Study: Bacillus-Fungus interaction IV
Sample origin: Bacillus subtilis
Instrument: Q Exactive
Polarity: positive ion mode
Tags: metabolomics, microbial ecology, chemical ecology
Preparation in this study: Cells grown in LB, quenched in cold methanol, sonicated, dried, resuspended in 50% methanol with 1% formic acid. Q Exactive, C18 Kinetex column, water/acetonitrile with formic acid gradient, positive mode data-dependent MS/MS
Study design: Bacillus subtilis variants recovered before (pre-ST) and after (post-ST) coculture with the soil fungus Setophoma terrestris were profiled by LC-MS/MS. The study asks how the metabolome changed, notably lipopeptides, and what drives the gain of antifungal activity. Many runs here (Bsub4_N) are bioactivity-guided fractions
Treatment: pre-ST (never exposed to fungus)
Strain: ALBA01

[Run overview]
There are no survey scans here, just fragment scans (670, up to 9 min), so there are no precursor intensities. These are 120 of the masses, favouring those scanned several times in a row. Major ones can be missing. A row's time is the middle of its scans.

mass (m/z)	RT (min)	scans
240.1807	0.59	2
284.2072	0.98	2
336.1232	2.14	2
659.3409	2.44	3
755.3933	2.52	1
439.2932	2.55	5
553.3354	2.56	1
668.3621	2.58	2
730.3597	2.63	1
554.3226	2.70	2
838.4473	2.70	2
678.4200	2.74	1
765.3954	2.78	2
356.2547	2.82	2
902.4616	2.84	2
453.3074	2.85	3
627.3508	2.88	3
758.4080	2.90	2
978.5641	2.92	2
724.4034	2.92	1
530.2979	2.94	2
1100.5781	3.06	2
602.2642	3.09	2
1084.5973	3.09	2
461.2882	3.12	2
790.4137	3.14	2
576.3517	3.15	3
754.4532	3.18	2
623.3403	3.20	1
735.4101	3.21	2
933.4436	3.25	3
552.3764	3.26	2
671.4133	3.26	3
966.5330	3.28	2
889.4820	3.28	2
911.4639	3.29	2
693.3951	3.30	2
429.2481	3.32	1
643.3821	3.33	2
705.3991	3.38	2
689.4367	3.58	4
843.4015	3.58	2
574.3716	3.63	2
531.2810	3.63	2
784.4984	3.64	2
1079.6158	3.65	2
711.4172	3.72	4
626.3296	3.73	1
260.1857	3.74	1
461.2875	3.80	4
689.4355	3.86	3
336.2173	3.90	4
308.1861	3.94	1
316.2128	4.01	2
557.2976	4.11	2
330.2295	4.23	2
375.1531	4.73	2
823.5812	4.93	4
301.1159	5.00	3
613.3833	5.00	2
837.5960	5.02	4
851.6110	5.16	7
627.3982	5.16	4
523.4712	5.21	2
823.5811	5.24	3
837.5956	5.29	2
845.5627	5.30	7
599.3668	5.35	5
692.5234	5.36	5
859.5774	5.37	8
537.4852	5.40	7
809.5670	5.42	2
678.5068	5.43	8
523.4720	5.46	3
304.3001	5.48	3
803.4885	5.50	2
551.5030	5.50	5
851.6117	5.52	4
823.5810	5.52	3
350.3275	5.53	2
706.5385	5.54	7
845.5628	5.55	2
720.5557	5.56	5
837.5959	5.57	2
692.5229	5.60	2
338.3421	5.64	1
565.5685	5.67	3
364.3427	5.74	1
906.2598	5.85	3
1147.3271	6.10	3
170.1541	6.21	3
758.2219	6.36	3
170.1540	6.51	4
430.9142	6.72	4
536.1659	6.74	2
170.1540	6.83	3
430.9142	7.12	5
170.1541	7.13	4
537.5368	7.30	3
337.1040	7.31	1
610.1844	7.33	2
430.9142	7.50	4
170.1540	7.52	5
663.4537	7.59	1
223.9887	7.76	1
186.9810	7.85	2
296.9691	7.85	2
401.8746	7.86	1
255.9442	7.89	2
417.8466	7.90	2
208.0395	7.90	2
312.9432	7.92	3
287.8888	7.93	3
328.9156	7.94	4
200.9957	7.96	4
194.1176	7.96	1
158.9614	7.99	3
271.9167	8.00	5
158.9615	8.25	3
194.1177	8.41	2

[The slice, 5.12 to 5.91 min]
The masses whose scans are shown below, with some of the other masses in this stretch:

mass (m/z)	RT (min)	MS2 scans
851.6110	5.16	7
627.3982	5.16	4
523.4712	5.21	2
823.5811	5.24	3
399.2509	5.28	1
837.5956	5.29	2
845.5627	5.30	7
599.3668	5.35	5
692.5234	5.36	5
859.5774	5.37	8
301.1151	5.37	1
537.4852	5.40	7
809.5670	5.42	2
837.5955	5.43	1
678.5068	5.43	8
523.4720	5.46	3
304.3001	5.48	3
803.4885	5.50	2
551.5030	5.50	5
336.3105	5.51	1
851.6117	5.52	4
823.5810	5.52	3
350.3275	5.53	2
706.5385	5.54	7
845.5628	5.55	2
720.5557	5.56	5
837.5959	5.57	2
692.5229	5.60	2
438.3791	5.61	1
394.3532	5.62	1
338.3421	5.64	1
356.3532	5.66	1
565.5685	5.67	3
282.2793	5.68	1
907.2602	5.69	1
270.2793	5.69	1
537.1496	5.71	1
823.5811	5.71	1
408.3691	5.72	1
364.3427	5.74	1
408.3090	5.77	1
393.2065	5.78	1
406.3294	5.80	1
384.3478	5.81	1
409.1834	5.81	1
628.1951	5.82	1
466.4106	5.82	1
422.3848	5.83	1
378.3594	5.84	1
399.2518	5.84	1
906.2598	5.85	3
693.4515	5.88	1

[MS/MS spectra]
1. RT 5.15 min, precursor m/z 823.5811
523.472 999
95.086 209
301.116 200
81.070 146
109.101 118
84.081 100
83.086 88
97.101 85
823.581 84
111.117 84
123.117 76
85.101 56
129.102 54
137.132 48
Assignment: Tentatively CCCCCCCCCCCCCCC(=O)OCC(COP(=O)(O)OCC(O)COC(=O)C(N)CCCCN)OC(=O)CCCCCCCCCCCCCC or a related isomer (C42H83N2O11P, [M+H]+). (p = 0.52). Class: Glycerophospholipids.
Fragment ions: 81.070 C6H9+; 83.086 C6H11+; 84.081 C5H10N+; 85.101 C6H13+; 95.086 C7H11+; 97.101 C7H13+; 109.101 C8H13+; 111.117 C8H15+; 123.117 C9H15+; 129.102 C6H13N2O+; 137.132 C10H17+; 301.116 C9H22N2O7P+; 523.472 C33H63O4+; 823.581 C42H84N2O11P+ precursor
Possible structures for C42H83N2O11P [M+H]+ (probability): CCCCCCCCCCCCCCC(=O)OCC(COP(=O)(O)OCC(O)COC(=O)C(N)CCCCN)OC(=O)CCCCCCCCCCCCCC, p=0.32; CC(C)CCCCCCCCCCCC(=O)OCC(COP(=O)(O)OCC(O)COC(=O)C(N)CCCCN)OC(=O)CCCCCCCCCCCC(C)C (in silico), p=0.06; something else, p=0.62

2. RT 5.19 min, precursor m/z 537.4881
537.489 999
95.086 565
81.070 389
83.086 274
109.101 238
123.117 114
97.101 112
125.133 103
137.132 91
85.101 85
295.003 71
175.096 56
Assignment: Level 4: C34H65O4+.
Fragment ions: 81.070 C6H9+; 83.086 C6H11+; 85.101 C6H13+; 95.086 C7H11+; 97.101 C7H13+; 109.101 C8H13+; 123.117 C9H15+; 125.133 C9H17+; 137.132 C10H17+; 175.096 C8H15O4+; 537.489 C34H65O4+ precursor

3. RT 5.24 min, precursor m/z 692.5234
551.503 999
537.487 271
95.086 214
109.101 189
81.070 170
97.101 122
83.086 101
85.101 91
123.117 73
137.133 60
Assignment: phosphatidylethanolamine; PE 32:0; C37H74NO8P; [M+H]+. Sum composition; the individual chains are not resolved.
Fragment ions: 81.070 C6H9+; 83.086 C6H11+; 85.101 C6H13+; 95.086 C7H11+; 97.101 C7H13+; 109.101 C8H13+; 123.117 C9H15+; 137.133 C10H17+; 537.487 C34H65O4+; 551.503 C35H67O4+

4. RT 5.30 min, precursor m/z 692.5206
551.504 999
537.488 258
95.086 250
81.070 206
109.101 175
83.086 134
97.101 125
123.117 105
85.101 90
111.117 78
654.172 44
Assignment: Fragments are those of a phosphatidylethanolamine. Mass fits PE 32:0, C37H74NO8P, as [M+H]+.
Fragment ions: 81.070 C6H9+; 83.086 C6H11+; 85.101 C6H13+; 95.086 C7H11+; 97.101 C7H13+; 109.101 C8H13+; 111.117 C8H15+; 123.117 C9H15+; 537.488 C34H65O4+; 551.504 C35H67O4+

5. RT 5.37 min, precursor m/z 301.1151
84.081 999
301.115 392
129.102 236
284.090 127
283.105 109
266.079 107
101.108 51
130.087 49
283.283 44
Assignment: C9H22N2O7P+; most likely C9H21N2O7P as [M+H]+. No structure assigned. (p = 0.76).
Fragment ions: 84.081 C5H10N+; 101.108 C5H13N2+; 129.102 C6H13N2O+; 130.087 C6H12NO2+; 266.079 C9H17NO6P+ (H2O + NH3 lost); 283.105 C9H20N2O6P+ (H2O lost); 284.090 C9H19NO7P+ (NH3 lost); 301.115 C9H22N2O7P+ precursor
Possible structures for C9H21N2O7P [M+H]+ (probability): NCCCCC(N)C(=O)OCC(O)COP(=O)(O)O (in silico), p=0.18; something else, p=0.82

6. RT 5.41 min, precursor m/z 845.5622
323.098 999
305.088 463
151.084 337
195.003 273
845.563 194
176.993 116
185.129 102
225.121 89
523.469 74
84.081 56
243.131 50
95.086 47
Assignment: This mass peaks at the same time as that of scan 1, and the two masses fit one molecule, C42H83N2O11P, as [M+H]+ there and [M+Na]+ here. The ion is then C42H83N2NaO11P+.
Fragment ions: 84.081 C5H10N+; 95.086 C7H11+; 151.084 C6H12N2NaO+; 176.993 C3H7NaO5P+; 185.129 C9H17N2O2+; 225.121 C9H18N2NaO3+; 243.131 C9H20N2NaO4+; 523.469 C31H64NaO4+; 845.563 C42H83N2NaO11P+ precursor
Possible structures for C42H83N2O11P [M+Na]+ (probability): CCCCCCCCCCCCCCC(=O)OCC(COP(=O)(O)OCC(O)COC(=O)C(N)CCCCN)OC(=O)CCCCCCCCCCCCCC, p=0.24; CCCCCCCCCCCCCCCC(=O)OC(COC(=O)CCCCCCCCCCCCC)COP(=O)(O)OCC(O)COC(=O)C(N)CCCCN (in silico), p=0.05; CCCCCCCCCCCCCCCC(=O)OCC(COP(=O)(O)OCC(O)COC(=O)C(N)CCCCN)OC(=O)CCCCCCCCCCCCC (in silico), p=0.05; something else, p=0.66

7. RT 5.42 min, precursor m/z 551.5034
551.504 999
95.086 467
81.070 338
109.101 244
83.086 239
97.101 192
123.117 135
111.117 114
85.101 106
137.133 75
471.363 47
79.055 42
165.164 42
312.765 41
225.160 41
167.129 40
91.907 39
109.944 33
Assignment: Tentative composition C35H67O4+. (p = 0.70).
Fragment ions: 79.055 C6H7+; 81.070 C6H9+; 83.086 C6H11+; 85.101 C6H13+; 95.086 C7H11+; 97.101 C7H13+; 109.101 C8H13+; 111.117 C8H15+; 123.117 C9H15+; 137.133 C10H17+; 165.164 C12H21+; 551.504 C35H67O4+ precursor

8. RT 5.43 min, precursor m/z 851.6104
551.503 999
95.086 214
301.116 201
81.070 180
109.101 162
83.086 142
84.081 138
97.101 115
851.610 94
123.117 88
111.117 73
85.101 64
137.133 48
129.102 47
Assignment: C44H88N2O11P+; most likely C44H87N2O11P as [M+H]+. No structure assigned. (p = 0.91).
Fragment ions: 81.070 C6H9+; 83.086 C6H11+; 84.081 C5H10N+; 85.101 C6H13+; 95.086 C7H11+; 97.101 C7H13+; 109.101 C8H13+; 111.117 C8H15+; 123.117 C9H15+; 129.102 C6H13N2O+; 137.133 C10H17+; 301.116 C9H22N2O7P+; 551.503 C35H67O4+; 851.610 C44H88N2O11P+ precursor
Possible structures for C44H87N2O11P [M+H]+ (probability): CCC(C)CCCCCCCCCCCCC(=O)OCC(COP(=O)(O)OCC(O)COC(=O)C(N)CCCCN)OC(=O)CCCCCCCCCCC(C)CC, p=0.29; CCCCCCCCCCCCCCCC(=O)OCC(COP(=O)(O)OCC(O)COC(=O)C(N)CCCCN)OC(=O)CCCCCCCCCCCCCCC, p=0.17; CCCCCCCCCCCCCCCCC(=O)OCC(COP(=O)(O)OCC(O)COC(=O)C(N)CCCCN)OC(=O)CCCCCCCCCCCCCC, p=0.13; something else, p=0.41

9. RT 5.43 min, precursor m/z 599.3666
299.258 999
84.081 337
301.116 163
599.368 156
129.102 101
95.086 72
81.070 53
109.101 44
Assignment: Fragments with one fitting formula: 129.102 C6H13N2O+, 95.086 C7H11+, 84.081 C5H10N+, 81.070 C6H9+. Often a marker: 84.081 (lysine or pipecolate immonium); isomers are possible. Candidate ion formulas, none certain: C29H51N4O9+ 0.12. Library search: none.

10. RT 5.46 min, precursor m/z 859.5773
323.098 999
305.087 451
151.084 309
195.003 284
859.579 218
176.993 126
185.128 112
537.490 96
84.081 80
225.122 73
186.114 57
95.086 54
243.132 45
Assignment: Tentative composition C43H85N2NaO11P+. This ion alone may not settle the call. (p = 0.71).
Fragment ions: 84.081 C5H10N+; 95.086 C7H11+; 151.084 C6H12N2NaO+; 176.993 C3H7NaO5P+; 185.128 C9H17N2O2+; 225.122 C9H18N2NaO3+; 243.132 C9H20N2NaO4+; 859.579 C43H85N2NaO11P+ precursor

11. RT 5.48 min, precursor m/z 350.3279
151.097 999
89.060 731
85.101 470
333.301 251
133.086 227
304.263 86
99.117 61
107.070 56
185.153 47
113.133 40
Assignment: Tentatively 2-[2-(2-tridecoxyethoxy)ethoxy]ethanol, CCCCCCCCCCCCCOCCOCCOCCO or a related isomer (C19H40O4, [M+NH4]+). (p = 0.57).
Fragment ions: 85.101 C6H13+; 99.117 C7H15+; 107.070 C4H11O3+; 113.133 C8H17+; 151.097 C6H15O4+; 185.153 C11H21O2+; 333.301 C19H41O4+ (NH3 lost)

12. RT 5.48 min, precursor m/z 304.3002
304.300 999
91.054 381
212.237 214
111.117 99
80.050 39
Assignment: The ion is C21H38N+. (p = 1.00).
Fragment ions: 80.050 C5H6N+; 91.054 C7H7+; 111.117 C8H15+; 212.237 C14H30N+ (C7H8 lost); 304.300 C21H38N+ precursor

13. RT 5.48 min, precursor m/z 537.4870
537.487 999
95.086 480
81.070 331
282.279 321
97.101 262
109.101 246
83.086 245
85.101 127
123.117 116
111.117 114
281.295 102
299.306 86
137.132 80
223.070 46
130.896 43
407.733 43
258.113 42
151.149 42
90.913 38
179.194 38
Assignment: Fragments with one fitting formula: 151.149 C11H19+, 137.132 C10H17+, 123.117 C9H15+, 111.117 C8H15+, 109.101 C8H13+, 97.101 C7H13+, 95.086 C7H11+, 85.101 C6H13+, 83.086 C6H11+, 81.070 C6H9+. No formula scored well. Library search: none.

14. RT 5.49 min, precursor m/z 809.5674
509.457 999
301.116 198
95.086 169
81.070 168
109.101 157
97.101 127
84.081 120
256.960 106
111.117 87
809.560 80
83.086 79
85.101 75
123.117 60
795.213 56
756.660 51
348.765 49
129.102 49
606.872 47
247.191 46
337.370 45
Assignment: C41H82N2O11P+; most likely C41H81N2O11P as [M+H]+. No structure assigned. (p = 0.89).
Fragment ions: 81.070 C6H9+; 83.086 C6H11+; 84.081 C5H10N+; 85.101 C6H13+; 95.086 C7H11+; 97.101 C7H13+; 109.101 C8H13+; 111.117 C8H15+; 123.117 C9H15+; 129.102 C6H13N2O+; 247.191 C13H27O4+; 301.116 C9H22N2O7P+; 509.457 C32H61O4+; 809.560 C41H82N2O11P+ precursor
Possible structures for C41H81N2O11P [M+H]+ (probability): CCCCCCCCCCCCCCC(=O)OCC(COP(=O)(O)OCC(O)COC(=O)C(N)CCCCN)OC(=O)CCCCCCCCCCCCC, p=0.29; CCCCCCCCCCCCCCC(=O)OC(COC(=O)CCCCCCCCCCCCC)COP(=O)(O)OCC(O)COC(=O)C(N)CCCCN (in silico), p=0.13; something else, p=0.58

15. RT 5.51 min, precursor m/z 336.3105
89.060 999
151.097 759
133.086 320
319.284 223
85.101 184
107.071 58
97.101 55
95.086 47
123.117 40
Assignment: [M+NH4]+ of C18H38O4; probably Triethylene Glycol Monododecyl Ether, CCCCCCCCCCCCOCCOCCOCCO or a near isomer. (p = 0.72). Class: Organooxygen compounds.
Fragment ions: 85.101 C6H13+; 95.086 C7H11+; 97.101 C7H13+; 107.071 C4H11O3+; 123.117 C9H15+; 151.097 C6H15O4+; 319.284 C18H39O4+ (NH3 lost)

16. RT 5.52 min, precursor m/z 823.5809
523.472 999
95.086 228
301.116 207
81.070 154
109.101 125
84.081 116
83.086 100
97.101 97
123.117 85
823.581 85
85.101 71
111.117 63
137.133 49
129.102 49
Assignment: Tentatively CCCCCCCCCCCCCCC(=O)OCC(COP(=O)(O)OCC(O)COC(=O)C(N)CCCCN)OC(=O)CCCCCCCCCCCCCC or a related isomer (C42H83N2O11P, [M+H]+). (p = 0.52).
Fragment ions: 81.070 C6H9+; 83.086 C6H11+; 84.081 C5H10N+; 85.101 C6H13+; 95.086 C7H11+; 97.101 C7H13+; 109.101 C8H13+; 111.117 C8H15+; 123.117 C9H15+; 129.102 C6H13N2O+; 137.133 C10H17+; 301.116 C9H22N2O7P+; 523.472 C33H63O4+; 823.581 C42H84N2O11P+ precursor
Possible structures for C42H83N2O11P [M+H]+ (probability): CCCCCCCCCCCCCCC(=O)OCC(COP(=O)(O)OCC(O)COC(=O)C(N)CCCCN)OC(=O)CCCCCCCCCCCCCC, p=0.32; CC(C)CCCCCCCCCCCC(=O)OCC(COP(=O)(O)OCC(O)COC(=O)C(N)CCCCN)OC(=O)CCCCCCCCCCCC(C)C (in silico), p=0.06; something else, p=0.62

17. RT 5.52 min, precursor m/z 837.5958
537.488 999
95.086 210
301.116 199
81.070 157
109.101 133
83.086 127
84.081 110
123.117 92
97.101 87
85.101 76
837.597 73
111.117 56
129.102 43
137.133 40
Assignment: C43H86N2O11P+; most likely C43H85N2O11P as [M+H]+. No structure assigned. (p = 0.82). Class: Glycerophospholipids.
Fragment ions: 81.070 C6H9+; 83.086 C6H11+; 84.081 C5H10N+; 85.101 C6H13+; 95.086 C7H11+; 97.101 C7H13+; 109.101 C8H13+; 111.117 C8H15+; 123.117 C9H15+; 129.102 C6H13N2O+; 137.133 C10H17+; 301.116 C9H22N2O7P+; 537.488 C34H65O4+; 837.597 C43H86N2O11P+ precursor
Possible structures for C43H85N2O11P [M+H]+ (probability): CCCCCCCCCCCCCCCC(=O)OC(COC(=O)CCCCCCCCCCCCCC)COP(=O)(O)OCC(O)COC(=O)C(N)CCCCN, p=0.17; CCCCCCCCCCCCCCCC(=O)OCC(COP(=O)(O)OCC(O)COC(=O)C(N)CCCCN)OC(=O)CCCCCCCCCCCCCC (in silico), p=0.06; something else, p=0.77

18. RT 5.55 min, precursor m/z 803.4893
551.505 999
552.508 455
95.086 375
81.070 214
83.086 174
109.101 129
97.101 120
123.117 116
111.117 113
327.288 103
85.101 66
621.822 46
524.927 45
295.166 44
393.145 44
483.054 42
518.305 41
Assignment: Fragments with one fitting formula: 123.117 C9H15+, 111.117 C8H15+, 109.101 C8H13+, 97.101 C7H13+, 95.086 C7H11+, 85.101 C6H13+, 83.086 C6H11+, 81.070 C6H9+. No formula scored well. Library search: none.

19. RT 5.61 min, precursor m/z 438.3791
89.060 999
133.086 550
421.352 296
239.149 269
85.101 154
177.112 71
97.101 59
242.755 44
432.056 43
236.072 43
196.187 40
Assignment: C23H52NO6+; most likely C23H48O6 as [M+NH4]+. No structure assigned. (p = 0.97). Class: Organooxygen compounds.
Fragment ions: 85.101 C6H13+; 97.101 C7H13+; 239.149 C10H23O6+; 421.352 C23H49O6+ (NH3 lost)

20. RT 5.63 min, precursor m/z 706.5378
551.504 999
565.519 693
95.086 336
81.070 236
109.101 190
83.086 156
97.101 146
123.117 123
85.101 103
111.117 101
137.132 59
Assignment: PE 33:0, C38H76NO8P, [M+H]+; phosphatidylethanolamine by its class-specific fragments. Sum composition; the individual chains are not resolved.
Fragment ions: 81.070 C6H9+; 83.086 C6H11+; 85.101 C6H13+; 95.086 C7H11+; 97.101 C7H13+; 109.101 C8H13+; 111.117 C8H15+; 123.117 C9H15+; 137.132 C10H17+; 551.504 C35H67O4+; 565.519 C36H69O4+

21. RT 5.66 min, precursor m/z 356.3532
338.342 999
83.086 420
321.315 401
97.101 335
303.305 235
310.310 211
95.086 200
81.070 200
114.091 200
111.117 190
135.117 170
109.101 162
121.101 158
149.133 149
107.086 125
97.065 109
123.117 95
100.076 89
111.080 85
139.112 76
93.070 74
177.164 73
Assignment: The ion is C22H46NO2+. (p = 1.00).
Fragment ions: 81.070 C6H9+; 83.086 C6H11+; 93.070 C7H9+; 95.086 C7H11+; 97.065 C6H9O+; 97.101 C7H13+; 100.076 C5H10NO+; 107.086 C8H11+; 109.101 C8H13+; 111.080 C7H11O+; 111.117 C8H15+; 114.091 C6H12NO+; 121.101 C9H13+; 123.117 C9H15+; 135.117 C10H15+; 139.112 C9H15O+; 149.133 C11H17+; 177.164 C13H21+; 303.305 C22H39+ (2 H2O + NH3 lost); 321.315 C22H41O+ (H2O + NH3 lost); 338.342 C22H44NO+ (H2O lost)

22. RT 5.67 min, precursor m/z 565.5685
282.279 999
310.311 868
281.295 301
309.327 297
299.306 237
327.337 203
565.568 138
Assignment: Tentatively N-[2-(hexadecanoylamino)ethyl]octadecanamide, CCCCCCCCCCCCCCCCCC(=O)NCCNC(=O)CCCCCCCCCCCCCCC or a related isomer (C36H72N2O2, [M+H]+). (p = 0.52). Class: Fatty Acyls.
Fragment ions: 281.295 C18H37N2+; 282.279 C18H36NO+; 299.306 C18H39N2O+; 309.327 C20H41N2+; 310.311 C20H40NO+; 327.337 C20H43N2O+; 565.568 C36H73N2O2+ precursor
Possible structures for C36H72N2O2 [M+H]+ (probability): N-[2-(hexadecanoylamino)ethyl]octadecanamide, CCCCCCCCCCCCCCCCCC(=O)NCCNC(=O)CCCCCCCCCCCCCCC, p=0.43; something else, p=0.57

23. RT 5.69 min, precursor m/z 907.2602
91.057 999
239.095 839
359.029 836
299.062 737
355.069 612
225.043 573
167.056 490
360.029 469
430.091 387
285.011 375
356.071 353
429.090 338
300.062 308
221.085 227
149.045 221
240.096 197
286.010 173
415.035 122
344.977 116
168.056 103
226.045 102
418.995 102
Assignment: Likely siloxane background ion. (p = 0.95)

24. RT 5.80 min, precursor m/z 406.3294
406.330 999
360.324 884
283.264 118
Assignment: The ion is C23H45NNaO3+. (p = 0.92).
Fragment ions: 283.264 C18H35O2+; 360.324 C22H43NNaO+ (CH2O2 lost); 406.330 C23H45NNaO3+ precursor
Possible structures for C23H45NO3 [M+Na]+ (probability): Serinolamide A, CCCCCCCCCCCCCC=CCCC(=O)N(C)C(CO)COC, p=0.15; 11-(dodecanoylamino)undecanoic acid, CCCCCCCCCCCC(=O)NCCCCCCCCCCC(=O)O, p=0.04; something else, p=0.81

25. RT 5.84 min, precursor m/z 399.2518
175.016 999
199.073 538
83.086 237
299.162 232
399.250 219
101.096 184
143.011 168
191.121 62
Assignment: [M+H]+ of C18H39O7P; probably Tri(butoxyethyl)phosphate, CCCCOCCOP(=O)(OCCOCCCC)OCCOCCCC or a near isomer. (p = 0.86).
Fragment ions: 83.086 C6H11+; 101.096 C6H13O+; 143.011 C2H8O5P+; 175.016 C6H8O4P+; 199.073 C6H16O5P+; 299.162 C12H28O6P+; 399.250 C18H40O7P+ precursor
Possible structures for C18H39O7P [M+H]+ (probability): Tri(butoxyethyl)phosphate, CCCCOCCOP(=O)(OCCOCCCC)OCCOCCCC, p=0.43; something else, p=0.57

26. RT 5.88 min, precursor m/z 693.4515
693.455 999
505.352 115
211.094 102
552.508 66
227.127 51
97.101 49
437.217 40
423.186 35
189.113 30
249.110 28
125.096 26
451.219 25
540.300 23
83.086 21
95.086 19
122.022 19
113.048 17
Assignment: Fragments with one fitting formula: 125.096 C8H13O+, 97.101 C7H13+, 95.086 C7H11+, 83.086 C6H11+. No formula scored well. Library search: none.

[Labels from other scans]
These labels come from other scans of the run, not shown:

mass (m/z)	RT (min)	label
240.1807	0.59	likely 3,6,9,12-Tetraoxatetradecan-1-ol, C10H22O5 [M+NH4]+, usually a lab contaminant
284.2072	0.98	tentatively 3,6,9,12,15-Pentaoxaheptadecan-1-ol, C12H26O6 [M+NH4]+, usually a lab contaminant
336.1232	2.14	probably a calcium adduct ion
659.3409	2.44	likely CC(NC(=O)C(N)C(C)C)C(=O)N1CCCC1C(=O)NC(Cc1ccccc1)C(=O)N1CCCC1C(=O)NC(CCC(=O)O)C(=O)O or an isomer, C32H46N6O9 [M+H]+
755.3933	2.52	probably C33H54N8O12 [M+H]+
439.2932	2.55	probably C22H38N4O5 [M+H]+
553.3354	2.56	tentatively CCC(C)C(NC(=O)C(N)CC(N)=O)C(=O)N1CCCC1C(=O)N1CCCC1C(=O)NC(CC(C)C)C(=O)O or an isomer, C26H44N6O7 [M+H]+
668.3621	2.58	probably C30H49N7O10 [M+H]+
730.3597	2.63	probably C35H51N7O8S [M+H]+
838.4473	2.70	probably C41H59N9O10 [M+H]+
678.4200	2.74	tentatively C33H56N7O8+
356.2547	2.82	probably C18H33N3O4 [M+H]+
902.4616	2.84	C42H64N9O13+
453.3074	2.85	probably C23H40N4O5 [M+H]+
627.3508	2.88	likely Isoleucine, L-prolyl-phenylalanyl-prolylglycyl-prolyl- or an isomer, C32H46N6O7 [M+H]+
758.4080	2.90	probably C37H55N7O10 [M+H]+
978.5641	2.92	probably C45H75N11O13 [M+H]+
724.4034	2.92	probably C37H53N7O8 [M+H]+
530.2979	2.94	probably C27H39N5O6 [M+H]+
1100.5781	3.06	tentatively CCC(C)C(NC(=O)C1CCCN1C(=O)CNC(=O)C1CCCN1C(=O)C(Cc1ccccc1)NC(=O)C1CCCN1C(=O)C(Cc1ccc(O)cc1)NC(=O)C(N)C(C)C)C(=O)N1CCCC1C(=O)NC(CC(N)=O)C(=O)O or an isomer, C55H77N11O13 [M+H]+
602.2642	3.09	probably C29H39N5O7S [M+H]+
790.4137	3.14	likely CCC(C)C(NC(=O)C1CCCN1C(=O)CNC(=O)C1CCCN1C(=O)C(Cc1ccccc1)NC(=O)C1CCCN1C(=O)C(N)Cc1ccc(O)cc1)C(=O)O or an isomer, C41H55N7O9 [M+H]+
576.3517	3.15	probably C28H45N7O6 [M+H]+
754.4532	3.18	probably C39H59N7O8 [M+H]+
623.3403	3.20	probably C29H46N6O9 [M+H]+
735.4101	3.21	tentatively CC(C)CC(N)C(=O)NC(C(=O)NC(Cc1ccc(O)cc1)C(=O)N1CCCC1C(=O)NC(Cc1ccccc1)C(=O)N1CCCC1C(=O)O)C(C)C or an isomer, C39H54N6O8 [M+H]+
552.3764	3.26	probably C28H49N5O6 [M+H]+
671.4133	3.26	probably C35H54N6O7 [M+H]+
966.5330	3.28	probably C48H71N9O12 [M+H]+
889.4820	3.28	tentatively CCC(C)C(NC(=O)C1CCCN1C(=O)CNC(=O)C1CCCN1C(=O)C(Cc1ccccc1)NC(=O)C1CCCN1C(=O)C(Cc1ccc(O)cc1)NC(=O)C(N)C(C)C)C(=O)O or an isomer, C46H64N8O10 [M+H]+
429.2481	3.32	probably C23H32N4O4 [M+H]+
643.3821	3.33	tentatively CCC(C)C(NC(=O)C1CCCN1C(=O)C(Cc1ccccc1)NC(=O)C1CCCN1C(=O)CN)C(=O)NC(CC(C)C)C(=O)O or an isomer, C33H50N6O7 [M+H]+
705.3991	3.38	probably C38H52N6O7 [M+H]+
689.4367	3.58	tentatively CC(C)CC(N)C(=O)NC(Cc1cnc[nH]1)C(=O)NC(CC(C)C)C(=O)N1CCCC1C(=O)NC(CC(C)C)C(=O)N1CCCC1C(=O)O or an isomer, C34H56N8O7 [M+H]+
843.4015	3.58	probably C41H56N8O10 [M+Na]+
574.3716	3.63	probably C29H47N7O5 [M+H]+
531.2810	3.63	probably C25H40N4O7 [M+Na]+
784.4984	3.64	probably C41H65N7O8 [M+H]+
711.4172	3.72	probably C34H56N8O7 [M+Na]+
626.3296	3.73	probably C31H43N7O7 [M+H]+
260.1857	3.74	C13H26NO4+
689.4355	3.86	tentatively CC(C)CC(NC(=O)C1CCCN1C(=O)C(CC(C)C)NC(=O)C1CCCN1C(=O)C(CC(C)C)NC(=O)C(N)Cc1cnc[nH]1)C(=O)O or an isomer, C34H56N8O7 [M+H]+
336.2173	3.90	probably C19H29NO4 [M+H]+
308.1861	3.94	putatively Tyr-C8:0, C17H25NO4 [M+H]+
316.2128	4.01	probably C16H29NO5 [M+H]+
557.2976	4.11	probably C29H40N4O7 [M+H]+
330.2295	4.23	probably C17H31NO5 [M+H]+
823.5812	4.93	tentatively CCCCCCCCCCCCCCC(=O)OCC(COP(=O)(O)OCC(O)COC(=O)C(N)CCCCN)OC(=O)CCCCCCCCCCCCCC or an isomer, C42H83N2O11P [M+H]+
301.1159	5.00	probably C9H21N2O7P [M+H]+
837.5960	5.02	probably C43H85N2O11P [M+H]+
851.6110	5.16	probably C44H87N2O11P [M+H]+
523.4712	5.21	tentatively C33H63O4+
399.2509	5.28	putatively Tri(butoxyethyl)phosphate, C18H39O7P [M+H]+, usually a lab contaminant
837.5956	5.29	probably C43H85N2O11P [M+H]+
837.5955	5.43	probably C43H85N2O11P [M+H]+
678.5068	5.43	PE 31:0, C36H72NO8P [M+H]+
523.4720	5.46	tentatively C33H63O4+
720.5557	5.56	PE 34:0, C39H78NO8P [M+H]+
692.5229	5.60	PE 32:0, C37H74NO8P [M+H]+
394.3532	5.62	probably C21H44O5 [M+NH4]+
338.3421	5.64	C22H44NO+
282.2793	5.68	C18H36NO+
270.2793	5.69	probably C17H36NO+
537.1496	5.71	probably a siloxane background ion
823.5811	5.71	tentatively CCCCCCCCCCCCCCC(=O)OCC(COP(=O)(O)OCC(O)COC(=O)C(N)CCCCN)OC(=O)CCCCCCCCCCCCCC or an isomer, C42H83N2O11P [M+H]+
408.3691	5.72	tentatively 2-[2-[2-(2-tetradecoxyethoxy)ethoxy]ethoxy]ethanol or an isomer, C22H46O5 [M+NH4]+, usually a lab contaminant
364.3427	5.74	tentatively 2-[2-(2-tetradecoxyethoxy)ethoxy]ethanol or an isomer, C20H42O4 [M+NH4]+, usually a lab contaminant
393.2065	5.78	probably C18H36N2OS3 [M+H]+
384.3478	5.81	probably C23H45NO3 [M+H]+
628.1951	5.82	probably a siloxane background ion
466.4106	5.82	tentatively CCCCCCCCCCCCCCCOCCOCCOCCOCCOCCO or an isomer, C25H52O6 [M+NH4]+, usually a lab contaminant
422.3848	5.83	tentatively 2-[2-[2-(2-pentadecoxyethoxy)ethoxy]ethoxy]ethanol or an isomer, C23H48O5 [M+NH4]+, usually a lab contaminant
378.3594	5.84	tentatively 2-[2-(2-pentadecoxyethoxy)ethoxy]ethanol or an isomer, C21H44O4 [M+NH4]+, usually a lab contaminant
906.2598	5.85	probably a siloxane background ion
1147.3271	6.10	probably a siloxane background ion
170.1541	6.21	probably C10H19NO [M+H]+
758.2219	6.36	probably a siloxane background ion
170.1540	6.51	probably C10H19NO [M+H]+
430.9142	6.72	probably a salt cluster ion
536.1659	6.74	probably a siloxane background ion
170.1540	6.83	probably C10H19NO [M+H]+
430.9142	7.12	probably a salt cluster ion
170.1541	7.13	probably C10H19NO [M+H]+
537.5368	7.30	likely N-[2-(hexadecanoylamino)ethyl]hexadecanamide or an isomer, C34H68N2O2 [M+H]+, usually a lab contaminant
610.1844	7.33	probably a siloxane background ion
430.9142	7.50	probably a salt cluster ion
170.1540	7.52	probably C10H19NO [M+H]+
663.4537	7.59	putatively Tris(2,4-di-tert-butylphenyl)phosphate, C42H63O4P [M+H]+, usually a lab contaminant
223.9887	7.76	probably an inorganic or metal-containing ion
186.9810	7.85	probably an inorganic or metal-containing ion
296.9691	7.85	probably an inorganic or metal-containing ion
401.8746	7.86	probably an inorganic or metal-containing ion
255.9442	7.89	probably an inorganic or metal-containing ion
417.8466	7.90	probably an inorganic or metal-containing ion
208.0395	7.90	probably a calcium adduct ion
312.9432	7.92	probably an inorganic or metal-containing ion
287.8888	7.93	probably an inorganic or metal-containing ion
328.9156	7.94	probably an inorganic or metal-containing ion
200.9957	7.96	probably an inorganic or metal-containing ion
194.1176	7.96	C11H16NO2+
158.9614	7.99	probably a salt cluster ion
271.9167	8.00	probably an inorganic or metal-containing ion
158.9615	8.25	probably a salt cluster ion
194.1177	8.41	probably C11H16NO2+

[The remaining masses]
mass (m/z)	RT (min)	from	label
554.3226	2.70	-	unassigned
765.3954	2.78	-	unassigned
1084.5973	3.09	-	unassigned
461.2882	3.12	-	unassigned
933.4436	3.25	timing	probably [M+2Na-H]+ of the molecule that gives 889.4820 (C46H64N8O10)
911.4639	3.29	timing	probably [M+Na]+ of the molecule that gives 889.4820 (C46H64N8O10)
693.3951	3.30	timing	probably [M+Na]+ of the molecule that gives 671.4133 (C35H54N6O7)
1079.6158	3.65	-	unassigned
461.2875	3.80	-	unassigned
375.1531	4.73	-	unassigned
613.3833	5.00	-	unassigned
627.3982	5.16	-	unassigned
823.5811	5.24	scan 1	tentatively CCCCCCCCCCCCCCC(=O)OCC(COP(=O)(O)OCC(O)COC(=O)C(N)CCCCN)OC(=O)CCCCCCCCCCCCCC or an isomer, C42H83N2O11P [M+H]+
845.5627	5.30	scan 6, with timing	probably [M+Na]+ of the molecule that gives 823.5811 (C42H83N2O11P)
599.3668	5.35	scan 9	unassigned
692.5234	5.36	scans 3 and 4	PE 32:0, C37H74NO8P [M+H]+
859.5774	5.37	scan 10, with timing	probably [M+Na]+ of the molecule that gives 837.5955 (C43H85N2O11P)
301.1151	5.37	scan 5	probably C9H21N2O7P [M+H]+
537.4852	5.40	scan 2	C34H65O4+
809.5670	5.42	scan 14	probably C41H81N2O11P [M+H]+
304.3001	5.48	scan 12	C21H38N+
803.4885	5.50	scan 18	unassigned
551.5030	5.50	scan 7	tentatively C35H67O4+
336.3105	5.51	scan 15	likely Triethylene Glycol Monododecyl Ether or an isomer, C18H38O4 [M+NH4]+, usually a lab contaminant
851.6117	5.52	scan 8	probably C44H87N2O11P [M+H]+
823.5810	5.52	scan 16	tentatively CCCCCCCCCCCCCCC(=O)OCC(COP(=O)(O)OCC(O)COC(=O)C(N)CCCCN)OC(=O)CCCCCCCCCCCCCC or an isomer, C42H83N2O11P [M+H]+
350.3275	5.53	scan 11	tentatively 2-[2-(2-tridecoxyethoxy)ethoxy]ethanol or an isomer, C19H40O4 [M+NH4]+, usually a lab contaminant
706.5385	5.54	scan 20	PE 33:0, C38H76NO8P [M+H]+
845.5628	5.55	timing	probably [M+Na]+ of the molecule that gives 823.5810 (C42H83N2O11P)
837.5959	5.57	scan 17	probably C43H85N2O11P [M+H]+
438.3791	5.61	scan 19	probably C23H48O6 [M+NH4]+
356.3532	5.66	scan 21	C22H46NO2+
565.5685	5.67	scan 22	tentatively N-[2-(hexadecanoylamino)ethyl]octadecanamide or an isomer, C36H72N2O2 [M+H]+, usually a lab contaminant
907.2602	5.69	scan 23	probably a siloxane background ion
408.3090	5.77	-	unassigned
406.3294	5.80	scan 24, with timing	probably [M+Na]+ of the molecule that gives 384.3478 (C23H45NO3)
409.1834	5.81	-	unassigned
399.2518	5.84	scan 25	likely Tri(butoxyethyl)phosphate or an isomer, C18H39O7P [M+H]+, usually a lab contaminant
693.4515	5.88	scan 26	unassigned
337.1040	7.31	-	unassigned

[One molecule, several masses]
- At 3.26 min, 2 masses probably come from one molecule, C35H54N6O7: 671.4133 [M+H]+ and 693.3951 [M+Na]+.
- At 3.28 min, 3 masses probably come from one molecule, tentatively CCC(C)C(NC(=O)C1CCCN1C(=O)CNC(=O)C1CCCN1C(=O)C(Cc1ccccc1)NC(=O)C1CCCN1C(=O)C(Cc1ccc(O)cc1)NC(=O)C(N)C(C)C)C(=O)O or an isomer (C46H64N8O10): 889.4820 [M+H]+, 911.4639 [M+Na]+ and 933.4436 [M+2Na-H]+.
- At 5.24 min, 2 masses probably come from one molecule, tentatively CCCCCCCCCCCCCCC(=O)OCC(COP(=O)(O)OCC(O)COC(=O)C(N)CCCCN)OC(=O)CCCCCCCCCCCCCC or an isomer (C42H83N2O11P): 823.5811 [M+H]+ and 845.5627 [M+Na]+.
- At 5.43 min, 2 masses probably come from one molecule, C43H85N2O11P: 837.5955 [M+H]+ and 859.5774 [M+Na]+.
- At 5.52 min, 2 masses probably come from one molecule, tentatively CCCCCCCCCCCCCCC(=O)OCC(COP(=O)(O)OCC(O)COC(=O)C(N)CCCCN)OC(=O)CCCCCCCCCCCCCC or an isomer (C42H83N2O11P): 823.5810 [M+H]+ and 845.5628 [M+Na]+.
- At 5.81 min, 2 masses probably come from one molecule, C23H45NO3: 384.3478 [M+H]+ and 406.3294 [M+Na]+.